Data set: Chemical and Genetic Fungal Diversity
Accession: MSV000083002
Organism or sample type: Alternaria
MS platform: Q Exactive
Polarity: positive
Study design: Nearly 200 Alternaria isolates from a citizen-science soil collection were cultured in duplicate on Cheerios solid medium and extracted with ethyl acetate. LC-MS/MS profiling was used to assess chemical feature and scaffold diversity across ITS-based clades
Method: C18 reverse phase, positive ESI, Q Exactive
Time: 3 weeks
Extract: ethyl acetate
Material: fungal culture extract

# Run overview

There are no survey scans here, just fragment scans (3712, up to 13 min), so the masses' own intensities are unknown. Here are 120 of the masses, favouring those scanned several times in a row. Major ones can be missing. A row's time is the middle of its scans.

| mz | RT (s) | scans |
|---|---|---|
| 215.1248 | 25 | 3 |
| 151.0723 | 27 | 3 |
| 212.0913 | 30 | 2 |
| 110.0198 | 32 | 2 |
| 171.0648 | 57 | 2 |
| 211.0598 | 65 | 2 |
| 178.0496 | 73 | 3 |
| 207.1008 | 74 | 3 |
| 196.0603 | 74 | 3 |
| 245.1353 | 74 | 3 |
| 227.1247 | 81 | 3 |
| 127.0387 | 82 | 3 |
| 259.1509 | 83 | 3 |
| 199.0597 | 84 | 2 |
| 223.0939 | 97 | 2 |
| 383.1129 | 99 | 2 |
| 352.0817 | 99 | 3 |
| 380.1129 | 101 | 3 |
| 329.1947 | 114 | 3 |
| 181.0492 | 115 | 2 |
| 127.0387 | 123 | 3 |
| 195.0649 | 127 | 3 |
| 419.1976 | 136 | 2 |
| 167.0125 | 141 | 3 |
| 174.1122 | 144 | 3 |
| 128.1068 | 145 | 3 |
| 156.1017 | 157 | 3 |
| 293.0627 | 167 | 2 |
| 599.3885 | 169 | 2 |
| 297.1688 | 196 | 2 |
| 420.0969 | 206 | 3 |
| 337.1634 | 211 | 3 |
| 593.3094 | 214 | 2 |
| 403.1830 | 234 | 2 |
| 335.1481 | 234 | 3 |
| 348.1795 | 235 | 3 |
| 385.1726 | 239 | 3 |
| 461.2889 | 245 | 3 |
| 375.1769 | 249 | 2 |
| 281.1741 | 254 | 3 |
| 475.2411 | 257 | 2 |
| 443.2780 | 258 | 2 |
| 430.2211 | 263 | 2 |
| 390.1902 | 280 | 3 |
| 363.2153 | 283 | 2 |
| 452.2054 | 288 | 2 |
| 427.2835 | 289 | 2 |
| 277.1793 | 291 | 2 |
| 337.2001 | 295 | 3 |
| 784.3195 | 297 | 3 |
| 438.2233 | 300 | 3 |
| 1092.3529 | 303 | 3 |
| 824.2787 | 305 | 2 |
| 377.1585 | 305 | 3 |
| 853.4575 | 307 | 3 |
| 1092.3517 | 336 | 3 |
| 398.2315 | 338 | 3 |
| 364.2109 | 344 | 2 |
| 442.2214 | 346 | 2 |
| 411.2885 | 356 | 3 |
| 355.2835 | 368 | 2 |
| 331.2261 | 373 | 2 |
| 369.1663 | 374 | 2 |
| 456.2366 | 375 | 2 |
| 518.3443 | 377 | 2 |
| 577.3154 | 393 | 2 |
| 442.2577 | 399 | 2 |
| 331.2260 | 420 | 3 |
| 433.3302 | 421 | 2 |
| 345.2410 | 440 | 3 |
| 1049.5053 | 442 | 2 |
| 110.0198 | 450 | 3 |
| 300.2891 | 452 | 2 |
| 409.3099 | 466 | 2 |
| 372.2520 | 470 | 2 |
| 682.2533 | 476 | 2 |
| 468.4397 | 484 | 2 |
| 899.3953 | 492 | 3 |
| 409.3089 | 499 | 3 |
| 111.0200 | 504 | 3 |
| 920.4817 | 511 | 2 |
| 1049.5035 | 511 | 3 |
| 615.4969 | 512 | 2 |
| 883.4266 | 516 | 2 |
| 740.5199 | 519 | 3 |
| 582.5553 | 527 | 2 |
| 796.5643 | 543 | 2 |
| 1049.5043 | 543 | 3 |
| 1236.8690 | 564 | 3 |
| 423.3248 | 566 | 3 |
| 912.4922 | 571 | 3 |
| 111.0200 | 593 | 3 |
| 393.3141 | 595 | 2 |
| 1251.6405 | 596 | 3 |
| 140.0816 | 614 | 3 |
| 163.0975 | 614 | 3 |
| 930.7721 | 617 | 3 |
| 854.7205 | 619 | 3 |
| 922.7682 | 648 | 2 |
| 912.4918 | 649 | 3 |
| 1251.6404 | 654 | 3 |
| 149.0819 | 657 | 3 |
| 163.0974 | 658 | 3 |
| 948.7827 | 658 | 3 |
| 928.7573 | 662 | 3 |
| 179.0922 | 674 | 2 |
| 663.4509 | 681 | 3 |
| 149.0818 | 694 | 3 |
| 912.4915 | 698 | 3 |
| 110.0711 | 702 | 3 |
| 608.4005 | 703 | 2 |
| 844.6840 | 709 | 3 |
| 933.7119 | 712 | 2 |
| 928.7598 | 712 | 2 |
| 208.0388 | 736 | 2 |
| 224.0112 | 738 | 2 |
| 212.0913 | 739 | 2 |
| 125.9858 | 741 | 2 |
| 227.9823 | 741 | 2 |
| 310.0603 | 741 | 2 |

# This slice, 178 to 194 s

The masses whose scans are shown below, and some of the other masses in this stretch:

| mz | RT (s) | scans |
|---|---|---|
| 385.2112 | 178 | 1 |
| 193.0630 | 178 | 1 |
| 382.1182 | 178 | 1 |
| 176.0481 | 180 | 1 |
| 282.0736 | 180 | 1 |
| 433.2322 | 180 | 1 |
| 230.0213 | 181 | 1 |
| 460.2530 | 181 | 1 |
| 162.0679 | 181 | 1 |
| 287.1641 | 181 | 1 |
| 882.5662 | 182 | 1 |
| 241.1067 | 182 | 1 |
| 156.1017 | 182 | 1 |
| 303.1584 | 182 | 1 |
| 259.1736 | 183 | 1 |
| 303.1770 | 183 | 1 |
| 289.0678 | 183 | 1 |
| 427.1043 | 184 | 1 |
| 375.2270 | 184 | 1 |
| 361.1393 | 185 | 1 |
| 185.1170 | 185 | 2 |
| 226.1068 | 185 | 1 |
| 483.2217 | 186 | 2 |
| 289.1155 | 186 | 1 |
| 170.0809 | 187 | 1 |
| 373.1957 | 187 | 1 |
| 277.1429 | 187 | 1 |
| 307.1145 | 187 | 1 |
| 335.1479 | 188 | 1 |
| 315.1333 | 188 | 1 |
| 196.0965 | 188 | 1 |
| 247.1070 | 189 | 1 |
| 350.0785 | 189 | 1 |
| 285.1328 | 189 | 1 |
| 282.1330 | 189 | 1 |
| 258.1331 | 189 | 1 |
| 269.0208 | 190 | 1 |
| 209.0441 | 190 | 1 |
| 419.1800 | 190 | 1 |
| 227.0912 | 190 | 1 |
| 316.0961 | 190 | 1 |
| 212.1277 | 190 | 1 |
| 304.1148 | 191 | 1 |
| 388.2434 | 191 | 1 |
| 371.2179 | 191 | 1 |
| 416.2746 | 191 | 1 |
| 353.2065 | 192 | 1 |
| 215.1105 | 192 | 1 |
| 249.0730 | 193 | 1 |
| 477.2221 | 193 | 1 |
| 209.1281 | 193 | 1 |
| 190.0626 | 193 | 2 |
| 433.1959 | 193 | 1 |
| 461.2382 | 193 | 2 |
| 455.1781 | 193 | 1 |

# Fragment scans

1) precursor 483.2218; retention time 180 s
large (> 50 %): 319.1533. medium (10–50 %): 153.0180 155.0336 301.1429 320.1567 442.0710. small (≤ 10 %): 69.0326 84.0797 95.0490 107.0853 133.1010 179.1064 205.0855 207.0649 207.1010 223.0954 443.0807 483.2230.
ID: Ion formula probably C24H35O10+. Confidence 0.65.
Annotated peaks:
- m/z 483.2230 C24H35O10+ (precursor)
- m/z 319.1533 C18H23O5+
- m/z 301.1429 C18H21O4+
- m/z 223.0954 C12H15O4+
- m/z 207.1010 C12H15O3+
- m/z 207.0649 C11H11O4+
- m/z 205.0855 C12H13O3+
- m/z 179.1064 C11H15O2+
- m/z 155.0336 C7H7O4+
- m/z 153.0180 C7H5O4+
- m/z 133.1010 C10H13+
- m/z 107.0853 C8H11+
- m/z 95.0490 C6H7O+
- m/z 69.0326 C4H5O+

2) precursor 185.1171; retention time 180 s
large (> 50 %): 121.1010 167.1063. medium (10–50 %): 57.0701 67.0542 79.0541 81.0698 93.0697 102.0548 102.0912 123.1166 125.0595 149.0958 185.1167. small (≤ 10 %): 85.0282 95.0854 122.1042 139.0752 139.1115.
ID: C10H17O3+; most likely C10H16O3 as [M+H]+. No structure assigned. Confidence 0.94.
Annotated peaks:
- m/z 185.1167 C10H17O3+ (precursor)
- m/z 167.1063 C10H15O2+ (loss of H2O)
- m/z 149.0958 C10H13O+ (loss of 2 H2O)
- m/z 139.1115 C9H15O+ (loss of CH2O2)
- m/z 139.0752 C8H11O2+ (loss of C2H6O)
- m/z 125.0595 C7H9O2+ (loss of C3H8O)
- m/z 123.1166 C9H15+ (loss of CH2O3)
- m/z 121.1010 C9H13+ (loss of CH2O2 + H2O)
- m/z 95.0854 C7H11+ (loss of C3H6O3)
- m/z 93.0697 C7H9+ (loss of C3H8O3)
- m/z 85.0282 C4H5O2+
- m/z 81.0698 C6H9+
- m/z 79.0541 C6H7+
- m/z 67.0542 C5H7+
- m/z 57.0701 C4H9+

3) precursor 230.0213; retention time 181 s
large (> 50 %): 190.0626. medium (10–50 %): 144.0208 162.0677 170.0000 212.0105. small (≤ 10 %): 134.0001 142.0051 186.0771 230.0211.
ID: C9H9ClNO4+; most likely C9H8ClNO4 as [M+H]+. No structure assigned. Some main peaks are unassigned, so the spectrum may be mixed.

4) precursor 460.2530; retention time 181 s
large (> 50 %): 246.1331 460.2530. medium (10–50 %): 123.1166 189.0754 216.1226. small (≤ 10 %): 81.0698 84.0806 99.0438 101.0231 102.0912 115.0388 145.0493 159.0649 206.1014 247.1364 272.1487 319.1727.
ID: C22H38NO9+; most likely C22H37NO9 as [M+H]+. No structure assigned. Confidence 0.86.
Chance of each structure for C22H37NO9 [M+H]+:
- COC(=O)CCC(=O)OC1CC(C)(C)N(CCOC(=O)CCC(=O)OCCO)C(C)(C)C1 (in silico) (0.20)
- none of these (0.80)
Annotated peaks:
- m/z 460.2530 C22H38NO9+ (precursor)
- m/z 272.1487 C13H22NO5+
- m/z 246.1331 C11H20NO5+
- m/z 216.1226 C10H18NO4+
- m/z 206.1014 C8H16NO5+
- m/z 189.0754 C8H13O5+
- m/z 159.0649 C7H11O4+
- m/z 145.0493 C6H9O4+
- m/z 123.1166 C9H15+
- m/z 115.0388 C5H7O3+
- m/z 102.0912 C5H12NO+
- m/z 101.0231 C4H5O3+
- m/z 99.0438 C5H7O2+
- m/z 84.0806 C5H10N+
- m/z 81.0698 C6H9+

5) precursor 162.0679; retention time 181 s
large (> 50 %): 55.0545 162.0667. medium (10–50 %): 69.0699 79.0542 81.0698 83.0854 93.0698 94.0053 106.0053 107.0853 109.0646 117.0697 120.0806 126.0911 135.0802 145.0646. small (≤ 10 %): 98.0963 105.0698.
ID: Ion formula probably C7H13ClNO+. Possibly formed in the source. Confidence 0.70.
Annotated peaks:
- m/z 162.0667 C7H13ClNO+ (precursor)
- m/z 126.0911 C7H12NO+ (loss of HCl)
- m/z 106.0053 C3H5ClNO+ (loss of C4H8)
- m/z 98.0963 C6H12N+ (loss of CHClO)
- m/z 94.0053 C2H5ClNO+ (loss of C5H8)
- m/z 93.0698 C7H9+
- m/z 83.0854 C6H11+ (loss of CH2ClNO)
- m/z 81.0698 C6H9+ (loss of CH4ClNO)
- m/z 79.0542 C6H7+
- m/z 69.0699 C5H9+ (loss of C2H4ClNO)
- m/z 55.0545 C4H7+

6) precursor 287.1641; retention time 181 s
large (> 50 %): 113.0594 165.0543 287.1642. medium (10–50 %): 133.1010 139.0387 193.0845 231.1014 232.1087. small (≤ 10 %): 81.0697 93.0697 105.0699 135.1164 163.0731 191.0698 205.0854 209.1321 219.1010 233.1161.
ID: Composition C18H23O3+; not identified further. Confidence 0.99.
Annotated peaks:
- m/z 287.1642 C18H23O3+ (precursor)
- m/z 233.1161 C14H17O3+ (loss of C4H6)
- m/z 232.1087 C14H16O3+•
- m/z 231.1014 C14H15O3+ (loss of C4H8)
- m/z 219.1010 C13H15O3+ (loss of C5H8)
- m/z 209.1321 C16H17+ (loss of C2H6O3)
- m/z 205.0854 C12H13O3+ (loss of C6H10)
- m/z 191.0698 C11H11O3+ (loss of C7H12)
- m/z 165.0543 C9H9O3+
- m/z 139.0387 C7H7O3+
- m/z 135.1164 C10H15+
- m/z 133.1010 C10H13+
- m/z 113.0594 C6H9O2+
- m/z 105.0699 C8H9+
- m/z 93.0697 C7H9+
- m/z 81.0697 C6H9+

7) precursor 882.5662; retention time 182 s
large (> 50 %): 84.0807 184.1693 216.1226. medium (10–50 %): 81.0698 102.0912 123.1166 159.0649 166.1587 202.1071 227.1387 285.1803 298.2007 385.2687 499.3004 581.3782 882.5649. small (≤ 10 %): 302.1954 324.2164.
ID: Small ions: 166.1587 C11H20N+, 159.0649 C7H11O4+, 123.1166 C9H15+, 102.0912 C5H12NO+, 84.0807 C5H10N+, 81.0698 C6H9+. Often a marker: 84.0807 (lysine or pipecolate immonium); isomers are possible. No confident formula. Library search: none.

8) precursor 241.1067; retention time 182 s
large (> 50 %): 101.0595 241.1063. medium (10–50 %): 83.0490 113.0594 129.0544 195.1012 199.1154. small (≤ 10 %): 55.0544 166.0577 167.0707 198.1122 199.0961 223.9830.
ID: C12H17O5+; most likely C12H16O5 as [M+H]+. No structure assigned. Confidence 0.95.
Annotated peaks:
- m/z 241.1063 C12H17O5+ (precursor)
- m/z 199.0961 C10H15O4+ (loss of C2H2O)
- m/z 195.1012 C11H15O3+ (loss of CH2O2)
- m/z 129.0544 C6H9O3+
- m/z 113.0594 C6H9O2+
- m/z 101.0595 C5H9O2+
- m/z 83.0490 C5H7O+
- m/z 55.0544 C4H7+

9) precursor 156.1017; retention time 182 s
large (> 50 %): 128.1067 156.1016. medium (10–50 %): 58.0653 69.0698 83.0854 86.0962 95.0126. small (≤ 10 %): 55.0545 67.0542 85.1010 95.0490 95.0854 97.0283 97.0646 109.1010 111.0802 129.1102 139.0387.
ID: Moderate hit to Bemegride, CCC1(C)CC(=O)NC(=O)C1; C8H13NO2 as [M+H]+. The formula is firmer than the structure. Belongs to Organoheterocyclic compounds > Piperidines.
Annotated peaks:
- m/z 156.1016 C8H14NO2+ (precursor)
- m/z 128.1067 C7H14NO+ (loss of CO)
- m/z 111.0802 C7H11O+ (loss of CH3NO)
- m/z 97.0646 C6H9O+ (loss of C2H5NO)
- m/z 86.0962 C5H12N+ (loss of C3H2O2)
- m/z 85.1010 C6H13+ (loss of C2HNO2)
- m/z 83.0854 C6H11+ (loss of C2H3NO2)
- m/z 69.0698 C5H9+ (loss of C3H5NO2)
- m/z 67.0542 C5H7+ (loss of C3H7NO2)
- m/z 55.0545 C4H7+

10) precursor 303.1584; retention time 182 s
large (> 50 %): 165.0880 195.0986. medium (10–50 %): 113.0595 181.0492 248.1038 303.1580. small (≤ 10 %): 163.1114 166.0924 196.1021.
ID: Composition C18H23O4+; not identified further. A better scan would help confirm this. Some main peaks are unassigned, so the spectrum may be mixed.

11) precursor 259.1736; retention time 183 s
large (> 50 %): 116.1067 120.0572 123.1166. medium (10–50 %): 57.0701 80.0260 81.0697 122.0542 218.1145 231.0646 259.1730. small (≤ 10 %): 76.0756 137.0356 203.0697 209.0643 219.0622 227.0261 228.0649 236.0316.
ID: Small ions: 123.1166 C9H15+, 116.1067 C6H14NO+, 81.0697 C6H9+, 76.0756 C3H10NO+, 57.0701 C4H9+. No confident formula. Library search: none.

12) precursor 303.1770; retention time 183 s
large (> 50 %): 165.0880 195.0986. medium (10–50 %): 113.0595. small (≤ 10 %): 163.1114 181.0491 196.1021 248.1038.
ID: C11H23N6O4, [M]+, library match (level 2). SMILES COCN(COC)c1nc(N)nc(N(COC)COC)[nH+]1. (Organoheterocyclic compounds).
Annotated peaks:
- m/z 165.0880 C6H9N6+

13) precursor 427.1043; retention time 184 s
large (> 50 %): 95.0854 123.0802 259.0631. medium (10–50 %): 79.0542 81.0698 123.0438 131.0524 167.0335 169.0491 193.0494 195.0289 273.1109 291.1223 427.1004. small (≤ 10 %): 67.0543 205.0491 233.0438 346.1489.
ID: C19H23O9S+; most likely C19H22O9S as [M+H]+. No structure assigned. Confidence 0.99.
Chance of each structure for C19H22O9S [M+H]+:
- CC1CCCC(S(=O)CC(=O)C(=O)O)CC(=O)c2c(O)cc(O)cc2CC(=O)O1 (in silico) (0.07)
- Cyclosulfoxicurvularin, CC1CCCC2C(C(=O)c3c(O)cc(O)cc3CC(=O)O1)C(O)(C(=O)O)C[S+]2[O-] (0.05)
- none of these (0.88)
Annotated peaks:
- m/z 427.1004 C19H23O9S+ (precursor)
- m/z 291.1223 C16H19O5+
- m/z 273.1109 C16H17O4+
- m/z 259.0631 C11H15O5S+
- m/z 233.0438 C12H9O5+
- m/z 205.0491 C11H9O4+
- m/z 195.0289 C9H7O5+
- m/z 193.0494 C10H9O4+
- m/z 169.0491 C8H9O4+
- m/z 167.0335 C8H7O4+
- m/z 131.0524 C6H11OS+
- m/z 123.0802 C8H11O+
- m/z 123.0438 C7H7O2+
- m/z 95.0854 C7H11+
- m/z 81.0698 C6H9+
- m/z 79.0542 C6H7+
- m/z 67.0543 C5H7+

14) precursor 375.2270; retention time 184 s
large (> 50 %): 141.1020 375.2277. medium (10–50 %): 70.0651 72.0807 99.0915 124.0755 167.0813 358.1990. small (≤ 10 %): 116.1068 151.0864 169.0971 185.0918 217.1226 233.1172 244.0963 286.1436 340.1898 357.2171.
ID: C21H31N2O4+; most likely C21H30N2O4 as [M+H]+. No structure assigned. Confidence 0.83.
Annotated peaks:
- m/z 375.2277 C21H31N2O4+ (precursor)
- m/z 357.2171 C21H29N2O3+ (loss of H2O)
- m/z 340.1898 C21H26NO3+ (loss of H2O + NH3)
- m/z 286.1436 C17H20NO3+ (loss of C4H11NO)
- m/z 244.0963 C14H14NO3+
- m/z 233.1172 C14H17O3+
- m/z 217.1226 C14H17O2+
- m/z 185.0918 C8H13N2O3+
- m/z 169.0971 C8H13N2O2+
- m/z 167.0813 C8H11N2O2+
- m/z 151.0864 C8H11N2O+
- m/z 141.1020 C7H13N2O+
- m/z 124.0755 C7H10NO+
- m/z 116.1068 C6H14NO+
- m/z 99.0915 C5H11N2+
- m/z 72.0807 C4H10N+
- m/z 70.0651 C4H8N+

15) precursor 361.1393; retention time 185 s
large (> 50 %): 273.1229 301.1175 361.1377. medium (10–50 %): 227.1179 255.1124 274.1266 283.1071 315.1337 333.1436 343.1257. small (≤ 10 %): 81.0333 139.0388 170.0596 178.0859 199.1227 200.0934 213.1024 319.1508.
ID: C18H21N2O6+; most likely C18H20N2O6 as [M+H]+. No structure assigned. Confidence 0.96.
Chance of each structure for C18H20N2O6 [M+H]+:
- CC1=C(CCC(=O)O)C(=Cc2[nH]c(C=O)c(C)c2CCC(=O)O)NC1=O (in silico) (0.09)
- Cc1c(-c2[nH]c(C=O)c(CCC(=O)O)c2C)[nH]c(C=O)c1CCC(=O)O (in silico) (0.03)
- Cc1c(C=O)[nH]c(-c2[nH]c(C=O)c(C)c2CCC(=O)O)c1CCC(=O)O (in silico) (0.03)
- none of these (0.85)
Annotated peaks:
- m/z 361.1377 C18H21N2O6+ (precursor)
- m/z 333.1436 C17H21N2O5+ (loss of CO)
- m/z 315.1337 C17H19N2O4+ (loss of CH2O2)
- m/z 301.1175 C16H17N2O4+ (loss of C2H4O2)
- m/z 283.1071 C16H15N2O3+ (loss of C2H6O3)
- m/z 273.1229 C15H17N2O3+ (loss of C3H4O3)
- m/z 255.1124 C15H15N2O2+
- m/z 227.1179 C14H15N2O+
- m/z 213.1024 C13H13N2O+
- m/z 199.1227 C13H15N2+
- m/z 178.0859 C10H12NO2+
- m/z 170.0596 C11H8NO+
- m/z 139.0388 C7H7O3+
- m/z 81.0333 C5H5O+

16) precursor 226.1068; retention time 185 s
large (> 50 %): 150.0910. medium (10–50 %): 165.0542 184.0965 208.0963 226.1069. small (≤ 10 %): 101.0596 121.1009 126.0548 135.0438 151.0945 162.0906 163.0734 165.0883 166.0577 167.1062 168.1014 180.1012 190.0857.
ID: C11H16NO4+; most likely C11H15NO4 as [M+H]+. No structure assigned. Confidence 0.95.
Annotated peaks:
- m/z 226.1069 C11H16NO4+ (precursor)
- m/z 208.0963 C11H14NO3+ (loss of H2O)
- m/z 190.0857 C11H12NO2+ (loss of 2 H2O)
- m/z 184.0965 C9H14NO3+ (loss of C2H2O)
- m/z 180.1012 C10H14NO2+ (loss of CH2O2)
- m/z 168.1014 C9H14NO2+ (loss of C2H2O2)
- m/z 167.1062 C10H15O2+ (loss of CHNO2)
- m/z 165.0542 C9H9O3+ (loss of C2H7NO)
- m/z 150.0910 C9H12NO+ (loss of C2H4O3)
- m/z 135.0438 C8H7O2+ (loss of C3H9NO2)
- m/z 126.0548 C6H8NO2+
- m/z 101.0596 C5H9O2+

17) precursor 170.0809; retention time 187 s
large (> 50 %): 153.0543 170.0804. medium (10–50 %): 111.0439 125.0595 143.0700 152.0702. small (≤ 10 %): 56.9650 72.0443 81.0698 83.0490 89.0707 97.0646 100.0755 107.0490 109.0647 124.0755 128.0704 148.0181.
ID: Composition C8H12NO3+; not identified further. Confidence 0.97.
Annotated peaks:
- m/z 170.0804 C8H12NO3+ (precursor)
- m/z 153.0543 C8H9O3+ (loss of NH3)
- m/z 152.0702 C8H10NO2+ (loss of H2O)
- m/z 143.0700 C7H11O3+ (loss of HCN)
- m/z 128.0704 C6H10NO2+ (loss of C2H2O)
- m/z 125.0595 C7H9O2+ (loss of CH3NO)
- m/z 124.0755 C7H10NO+ (loss of CH2O2)
- m/z 111.0439 C6H7O2+ (loss of C2H5NO)
- m/z 109.0647 C7H9O+ (loss of CH3NO2)
- m/z 107.0490 C7H7O+ (loss of CH5NO2)
- m/z 100.0755 C5H10NO+ (loss of C3H2O2)
- m/z 97.0646 C6H9O+ (loss of C2H3NO2)
- m/z 83.0490 C5H7O+ (loss of C3H5NO2)
- m/z 81.0698 C6H9+ (loss of C2H3NO3)
- m/z 72.0443 C3H6NO+ (loss of C5H6O2)

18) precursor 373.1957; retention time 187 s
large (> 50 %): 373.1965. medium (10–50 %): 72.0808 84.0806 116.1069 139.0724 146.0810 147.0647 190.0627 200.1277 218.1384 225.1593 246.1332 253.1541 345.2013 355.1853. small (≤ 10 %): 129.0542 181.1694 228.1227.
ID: C17H29N2O7+; most likely C17H28N2O7 as [M+H]+. No structure assigned. Confidence 0.82.
Annotated peaks:
- m/z 373.1965 C17H29N2O7+ (precursor)
- m/z 355.1853 C17H27N2O6+ (loss of H2O)
- m/z 345.2013 C16H29N2O6+ (loss of CO)
- m/z 253.1541 C13H21N2O3+
- m/z 246.1332 C11H20NO5+
- m/z 228.1227 C11H18NO4+
- m/z 225.1593 C12H21N2O2+
- m/z 218.1384 C10H20NO4+
- m/z 200.1277 C10H18NO3+
- m/z 190.0627 C11H10O3+•
- m/z 181.1694 C11H21N2+
- m/z 147.0647 C6H11O4+
- m/z 146.0810 C6H12NO3+
- m/z 129.0542 C6H9O3+
- m/z 116.1069 C6H14NO+
- m/z 84.0806 C5H10N+
- m/z 72.0808 C4H10N+

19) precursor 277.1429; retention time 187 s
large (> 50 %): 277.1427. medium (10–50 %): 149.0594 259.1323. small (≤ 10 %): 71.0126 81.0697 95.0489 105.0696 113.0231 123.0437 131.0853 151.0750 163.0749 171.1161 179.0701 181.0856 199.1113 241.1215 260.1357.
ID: Composition C16H21O4+; not identified further. Confidence 0.99.
Annotated peaks:
- m/z 277.1427 C16H21O4+ (precursor)
- m/z 259.1323 C16H19O3+ (loss of H2O)
- m/z 241.1215 C16H17O2+ (loss of 2 H2O)
- m/z 199.1113 C14H15O+ (loss of C2H6O3)
- m/z 181.0856 C10H13O3+ (loss of C6H8O)
- m/z 179.0701 C10H11O3+ (loss of C6H10O)
- m/z 171.1161 C13H15+
- m/z 163.0749 C10H11O2+
- m/z 151.0750 C9H11O2+
- m/z 149.0594 C9H9O2+
- m/z 131.0853 C10H11+
- m/z 123.0437 C7H7O2+
- m/z 113.0231 C5H5O3+
- m/z 105.0696 C8H9+
- m/z 95.0489 C6H7O+
- m/z 81.0697 C6H9+
- m/z 71.0126 C3H3O2+

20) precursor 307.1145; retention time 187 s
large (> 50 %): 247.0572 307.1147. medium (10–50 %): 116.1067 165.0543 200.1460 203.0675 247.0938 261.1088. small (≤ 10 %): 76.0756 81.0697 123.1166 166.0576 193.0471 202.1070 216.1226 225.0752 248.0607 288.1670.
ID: Composition C14H20NaO6+; not identified further. Confidence 0.99.
Annotated peaks:
- m/z 307.1147 C14H20NaO6+ (precursor)
- m/z 261.1088 C13H18NaO4+ (loss of CH2O2)
- m/z 247.0938 C12H16NaO4+ (loss of C2H4O2)
- m/z 247.0572 C11H12NaO5+ (loss of C3H8O)
- m/z 225.0752 C11H13O5+ (loss of C3H7NaO)
- m/z 203.0675 C10H12NaO3+
- m/z 193.0471 C8H10NaO4+
- m/z 165.0543 C9H9O3+
- m/z 123.1166 C9H15+
- m/z 81.0697 C6H9+

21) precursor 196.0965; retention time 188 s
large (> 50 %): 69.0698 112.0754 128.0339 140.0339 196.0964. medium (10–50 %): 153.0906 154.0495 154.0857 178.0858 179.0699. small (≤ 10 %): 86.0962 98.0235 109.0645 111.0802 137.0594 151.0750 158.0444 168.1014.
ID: Composition C10H14NO3+; not identified further. Confidence 0.99.
Annotated peaks:
- m/z 196.0964 C10H14NO3+ (precursor)
- m/z 179.0699 C10H11O3+ (loss of NH3)
- m/z 178.0858 C10H12NO2+ (loss of H2O)
- m/z 168.1014 C9H14NO2+ (loss of CO)
- m/z 154.0857 C8H12NO2+ (loss of C2H2O)
- m/z 154.0495 C7H8NO3+ (loss of C3H6)
- m/z 153.0906 C9H13O2+ (loss of HNCO)
- m/z 151.0750 C9H11O2+ (loss of CH3NO)
- m/z 140.0339 C6H6NO3+ (loss of C4H8)
- m/z 137.0594 C8H9O2+ (loss of C2H5NO)
- m/z 128.0339 C5H6NO3+ (loss of C5H8)
- m/z 112.0754 C6H10NO+ (loss of C4H4O2)
- m/z 111.0802 C7H11O+ (loss of C3H3NO2)
- m/z 98.0235 C4H4NO2+ (loss of C6H10O)
- m/z 69.0698 C5H9+

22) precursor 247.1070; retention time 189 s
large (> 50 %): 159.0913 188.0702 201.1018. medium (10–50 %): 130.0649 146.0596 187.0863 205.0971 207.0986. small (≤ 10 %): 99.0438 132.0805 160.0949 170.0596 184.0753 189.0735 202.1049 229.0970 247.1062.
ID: C13H14N2O3, seen as [M+H]+. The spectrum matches N-Acetyltryptophan, CC(O)=NC(Cc1c[nH]c2ccccc12)C(=O)O (MSI level 2).
Annotated peaks:
- m/z 247.1062 C13H15N2O3+ (precursor)
- m/z 229.0970 C13H13N2O2+ (loss of H2O)
- m/z 205.0971 C11H13N2O2+ (loss of C2H2O)
- m/z 201.1018 C12H13N2O+ (loss of CH2O2)
- m/z 188.0702 C11H10NO2+ (piece *C(Cc1c[nH]c2ccccc12)C(=O)O)
- m/z 187.0863 C11H11N2O+ (loss of C2H4O2)
- m/z 184.0753 C12H10NO+ (loss of CH5NO2)
- m/z 170.0596 C11H8NO+ (loss of C2H7NO2)
- m/z 159.0913 C10H11N2+ tryptophan immonium
- m/z 146.0596 C9H8NO+
- m/z 132.0805 C9H10N+ (piece *Cc1c[nH]c2ccccc12)
- m/z 130.0649 C9H8N+ indolylmethyl (quinolinium)

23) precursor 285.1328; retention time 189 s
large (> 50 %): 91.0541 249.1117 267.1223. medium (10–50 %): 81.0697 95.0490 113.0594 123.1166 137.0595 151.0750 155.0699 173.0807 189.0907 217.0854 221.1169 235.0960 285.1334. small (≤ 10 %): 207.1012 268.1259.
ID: C14H21O6+; most likely C14H20O6 as [M+H]+. No structure assigned. Confidence 0.97.
Annotated peaks:
- m/z 285.1334 C14H21O6+ (precursor)
- m/z 267.1223 C14H19O5+ (loss of H2O)
- m/z 249.1117 C14H17O4+ (loss of 2 H2O)
- m/z 235.0960 C13H15O4+
- m/z 221.1169 C13H17O3+ (loss of CH2O2 + H2O)
- m/z 217.0854 C13H13O3+
- m/z 207.1012 C12H15O3+ (loss of C2H6O3)
- m/z 189.0907 C12H13O2+
- m/z 173.0807 C8H13O4+
- m/z 155.0699 C8H11O3+
- m/z 151.0750 C9H11O2+
- m/z 137.0595 C8H9O2+
- m/z 123.1166 C9H15+
- m/z 113.0594 C6H9O2+
- m/z 95.0490 C6H7O+
- m/z 91.0541 C7H7+
- m/z 81.0697 C6H9+

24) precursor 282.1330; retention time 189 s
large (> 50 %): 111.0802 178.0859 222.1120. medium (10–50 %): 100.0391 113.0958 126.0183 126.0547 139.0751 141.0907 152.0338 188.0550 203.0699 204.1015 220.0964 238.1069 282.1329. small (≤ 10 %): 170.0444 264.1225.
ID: C14H20NO5+; most likely C14H19NO5 as [M+H]+. No structure assigned. Confidence 0.94.
Annotated peaks:
- m/z 282.1329 C14H20NO5+ (precursor)
- m/z 264.1225 C14H18NO4+ (loss of H2O)
- m/z 238.1069 C12H16NO4+ (loss of C2H4O)
- m/z 222.1120 C12H16NO3+ (loss of C2H4O2)
- m/z 220.0964 C12H14NO3+ (loss of C2H6O2)
- m/z 204.1015 C12H14NO2+ (loss of C2H6O3)
- m/z 203.0699 C12H11O3+
- m/z 188.0550 C7H10NO5+ (loss of C7H10)
- m/z 178.0859 C10H12NO2+
- m/z 170.0444 C7H8NO4+
- m/z 152.0338 C7H6NO3+
- m/z 141.0907 C8H13O2+
- m/z 139.0751 C8H11O2+
- m/z 126.0547 C6H8NO2+
- m/z 126.0183 C5H4NO3+
- m/z 113.0958 C7H13O+
- m/z 111.0802 C7H11O+
- m/z 100.0391 C4H6NO2+

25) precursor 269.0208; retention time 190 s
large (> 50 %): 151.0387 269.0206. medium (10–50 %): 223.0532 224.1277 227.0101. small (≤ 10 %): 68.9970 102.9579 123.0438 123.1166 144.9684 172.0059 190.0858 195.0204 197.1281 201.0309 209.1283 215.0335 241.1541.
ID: C12H10ClO5+; most likely C12H9ClO5 as [M+H]+. No structure assigned. Confidence 0.94.
Annotated peaks:
- m/z 269.0206 C12H10ClO5+ (precursor)
- m/z 227.0101 C10H8ClO4+ (loss of C2H2O)
- m/z 215.0335 C12H7O4+
- m/z 195.0204 C10H8ClO2+ (loss of C2H2O3)
- m/z 151.0387 C8H7O3+
- m/z 144.9684 C5H2ClO3+
- m/z 123.0438 C7H7O2+
- m/z 102.9579 C3ClO2+
- m/z 68.9970 C3HO2+

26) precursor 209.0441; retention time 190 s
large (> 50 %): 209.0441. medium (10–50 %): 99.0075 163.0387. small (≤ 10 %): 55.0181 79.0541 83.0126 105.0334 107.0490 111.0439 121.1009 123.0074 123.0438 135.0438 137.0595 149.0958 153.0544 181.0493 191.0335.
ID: Composition C10H9O5+; not identified further. Confidence 0.96.
Annotated peaks:
- m/z 209.0441 C10H9O5+ (precursor)
- m/z 191.0335 C10H7O4+ (loss of H2O)
- m/z 181.0493 C9H9O4+ (loss of CO)
- m/z 163.0387 C9H7O3+ (loss of CH2O2)
- m/z 153.0544 C8H9O3+ (loss of C2O2)
- m/z 137.0595 C8H9O2+ (loss of C2O3)
- m/z 135.0438 C8H7O2+ (loss of C2H2O3)
- m/z 123.0438 C7H7O2+ (loss of C3H2O3)
- m/z 111.0439 C6H7O2+ (loss of C4H2O3)
- m/z 107.0490 C7H7O+
- m/z 105.0334 C7H5O+
- m/z 99.0075 C4H3O3+
- m/z 83.0126 C4H3O2+
- m/z 79.0541 C6H7+
- m/z 55.0181 C3H3O+

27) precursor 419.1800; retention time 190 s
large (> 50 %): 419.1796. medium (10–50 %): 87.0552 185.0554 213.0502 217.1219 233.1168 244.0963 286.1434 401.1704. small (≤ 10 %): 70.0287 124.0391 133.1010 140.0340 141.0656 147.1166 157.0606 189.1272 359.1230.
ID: Ion formula probably C21H27N2O7+. Confidence 0.65.
Annotated peaks:
- m/z 419.1796 C21H27N2O7+ (precursor)
- m/z 401.1704 C21H25N2O6+ (loss of H2O)
- m/z 359.1230 C18H19N2O6+ (loss of C3H8O)
- m/z 286.1434 C17H20NO3+
- m/z 244.0963 C14H14NO3+
- m/z 233.1168 C14H17O3+
- m/z 217.1219 C14H17O2+
- m/z 213.0502 C8H9N2O5+
- m/z 189.1272 C13H17O+
- m/z 185.0554 C7H9N2O4+
- m/z 157.0606 C6H9N2O3+
- m/z 147.1166 C11H15+
- m/z 141.0656 C6H9N2O2+
- m/z 140.0340 C6H6NO3+
- m/z 133.1010 C10H13+
- m/z 124.0391 C6H6NO2+
- m/z 87.0552 C3H7N2O+
- m/z 70.0287 C3H4NO+

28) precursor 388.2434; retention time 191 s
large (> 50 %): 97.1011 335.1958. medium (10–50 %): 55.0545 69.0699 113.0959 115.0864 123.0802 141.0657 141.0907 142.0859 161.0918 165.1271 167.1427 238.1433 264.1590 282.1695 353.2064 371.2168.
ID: C18H34N3O6+; most likely C18H30N2O6 as [M+NH4]+. No structure assigned. Confidence 0.80.
Annotated peaks:
- m/z 371.2168 C18H31N2O6+ (loss of NH3)
- m/z 353.2064 C18H29N2O5+ (loss of H2O + NH3)
- m/z 335.1958 C18H27N2O4+ (loss of 2 H2O + NH3)
- m/z 282.1695 C15H24NO4+
- m/z 264.1590 C15H22NO3+
- m/z 238.1433 C13H20NO3+
- m/z 167.1427 C11H19O+
- m/z 165.1271 C11H17O+
- m/z 161.0918 C6H13N2O3+
- m/z 142.0859 C7H12NO2+
- m/z 141.0907 C8H13O2+
- m/z 141.0657 C6H9N2O2+
- m/z 123.0802 C8H11O+
- m/z 115.0864 C5H11N2O+
- m/z 113.0959 C7H13O+
- m/z 97.1011 C7H13+
- m/z 69.0699 C5H9+
- m/z 55.0545 C4H7+

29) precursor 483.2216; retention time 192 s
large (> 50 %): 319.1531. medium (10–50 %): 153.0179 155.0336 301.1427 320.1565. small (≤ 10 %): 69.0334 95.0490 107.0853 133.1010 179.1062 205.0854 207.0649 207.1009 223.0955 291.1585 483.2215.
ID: Ion formula probably C24H35O10+. Confidence 0.65.
Annotated peaks:
- m/z 483.2215 C24H35O10+ (precursor)
- m/z 319.1531 C18H23O5+
- m/z 301.1427 C18H21O4+
- m/z 223.0955 C12H15O4+
- m/z 207.1009 C12H15O3+
- m/z 207.0649 C11H11O4+
- m/z 205.0854 C12H13O3+
- m/z 179.1062 C11H15O2+
- m/z 155.0336 C7H7O4+
- m/z 153.0179 C7H5O4+
- m/z 133.1010 C10H13+
- m/z 107.0853 C8H11+
- m/z 95.0490 C6H7O+
- m/z 69.0334 C4H5O+

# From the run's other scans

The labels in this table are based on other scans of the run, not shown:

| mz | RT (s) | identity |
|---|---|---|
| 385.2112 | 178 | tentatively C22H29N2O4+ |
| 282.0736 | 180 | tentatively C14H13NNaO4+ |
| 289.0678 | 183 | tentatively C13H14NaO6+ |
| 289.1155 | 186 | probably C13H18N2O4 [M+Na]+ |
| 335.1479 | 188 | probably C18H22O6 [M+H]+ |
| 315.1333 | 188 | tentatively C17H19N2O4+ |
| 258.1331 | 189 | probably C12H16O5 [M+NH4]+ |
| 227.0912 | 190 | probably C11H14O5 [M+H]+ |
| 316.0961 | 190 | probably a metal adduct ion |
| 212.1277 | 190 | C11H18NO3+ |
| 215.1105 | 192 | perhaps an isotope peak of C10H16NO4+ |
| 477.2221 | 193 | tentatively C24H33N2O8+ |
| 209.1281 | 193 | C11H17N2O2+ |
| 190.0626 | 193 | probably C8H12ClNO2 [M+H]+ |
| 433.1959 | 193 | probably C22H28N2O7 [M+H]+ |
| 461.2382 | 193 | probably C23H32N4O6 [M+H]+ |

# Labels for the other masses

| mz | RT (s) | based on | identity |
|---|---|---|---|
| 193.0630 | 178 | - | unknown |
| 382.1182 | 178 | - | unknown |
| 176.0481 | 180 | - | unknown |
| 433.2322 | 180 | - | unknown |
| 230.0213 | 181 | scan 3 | probably C9H8ClNO4 [M+H]+ (the spectrum may be mixed) |
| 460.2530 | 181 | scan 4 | probably C22H37NO9 [M+H]+ |
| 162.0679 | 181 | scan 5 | tentatively C7H13ClNO+ |
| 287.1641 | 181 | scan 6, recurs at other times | C18H23O3+ (perhaps background, or a peak's tail) |
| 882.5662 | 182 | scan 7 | unknown |
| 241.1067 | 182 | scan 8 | probably C12H16O5 [M+H]+ |
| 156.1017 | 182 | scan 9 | tentatively Bemegride or an isomer, C8H13NO2 [M+H]+ |
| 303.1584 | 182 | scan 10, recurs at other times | probably C18H23O4+ (the spectrum may be mixed) (perhaps background, or a peak's tail) |
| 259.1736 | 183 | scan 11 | unknown |
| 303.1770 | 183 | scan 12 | putatively COCN(COC)c1nc(N)nc(N(COC)COC)[nH+]1, C11H23N6O4 [M]+, usually a lab contaminant |
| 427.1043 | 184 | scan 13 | probably C19H22O9S [M+H]+ |
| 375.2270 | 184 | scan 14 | probably C21H30N2O4 [M+H]+ |
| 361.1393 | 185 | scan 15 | probably C18H20N2O6 [M+H]+ |
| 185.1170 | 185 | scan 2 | probably C10H16O3 [M+H]+ |
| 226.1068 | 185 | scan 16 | probably C11H15NO4 [M+H]+ |
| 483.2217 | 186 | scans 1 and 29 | tentatively C24H35O10+ |
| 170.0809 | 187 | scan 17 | C8H12NO3+ |
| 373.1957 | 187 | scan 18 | probably C17H28N2O7 [M+H]+ |
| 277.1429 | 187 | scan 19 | C16H21O4+ |
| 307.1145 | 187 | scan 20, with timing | probably [M+Na]+ of the molecule that gives 285.1328 (C14H20O6) |
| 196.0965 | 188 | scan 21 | C10H14NO3+ |
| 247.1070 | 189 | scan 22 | putatively N-Acetyltryptophan, C13H14N2O3 [M+H]+ |
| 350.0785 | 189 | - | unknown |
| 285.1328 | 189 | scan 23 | probably C14H20O6 [M+H]+ |
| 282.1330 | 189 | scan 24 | probably C14H19NO5 [M+H]+ |
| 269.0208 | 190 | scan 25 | probably C12H9ClO5 [M+H]+ |
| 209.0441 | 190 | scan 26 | C10H9O5+ |
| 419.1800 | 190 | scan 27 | tentatively C21H27N2O7+ |
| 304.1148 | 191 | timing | probably [M+Na]+ of the molecule that gives 282.1330 (C14H19NO5) |
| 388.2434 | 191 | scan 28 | probably C18H30N2O6 [M+NH4]+ |
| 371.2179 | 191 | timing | probably [M+H]+ of the molecule that gives 388.2434 (C18H30N2O6) |
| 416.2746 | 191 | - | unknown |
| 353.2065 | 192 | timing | probably [M+H-H2O]+ of the molecule that gives 388.2434 (C18H30N2O6) |
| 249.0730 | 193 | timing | probably [M+Na]+ of the molecule that gives 227.0912 (C11H14O5) |
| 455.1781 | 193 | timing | probably [M+Na]+ of the molecule that gives 433.1959 (C22H28N2O7) |

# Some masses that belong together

- At 189 s, 2 masses probably come from one molecule, C14H20O6: 285.1328 [M+H]+ and 307.1145 [M+Na]+.
- At 189 s, 2 masses probably come from one molecule, C14H19NO5: 282.1330 [M+H]+ and 304.1148 [M+Na]+.
- At 190 s, 2 masses probably come from one molecule, C11H14O5: 227.0912 [M+H]+ and 249.0730 [M+Na]+.
- At 191 s, 3 masses probably come from one molecule, C18H30N2O6: 388.2434 [M+NH4]+, 371.2179 [M+H]+ and 353.2065 [M+H-H2O]+.
- At 193 s, 2 masses probably come from one molecule, C22H28N2O7: 433.1959 [M+H]+ and 455.1781 [M+Na]+.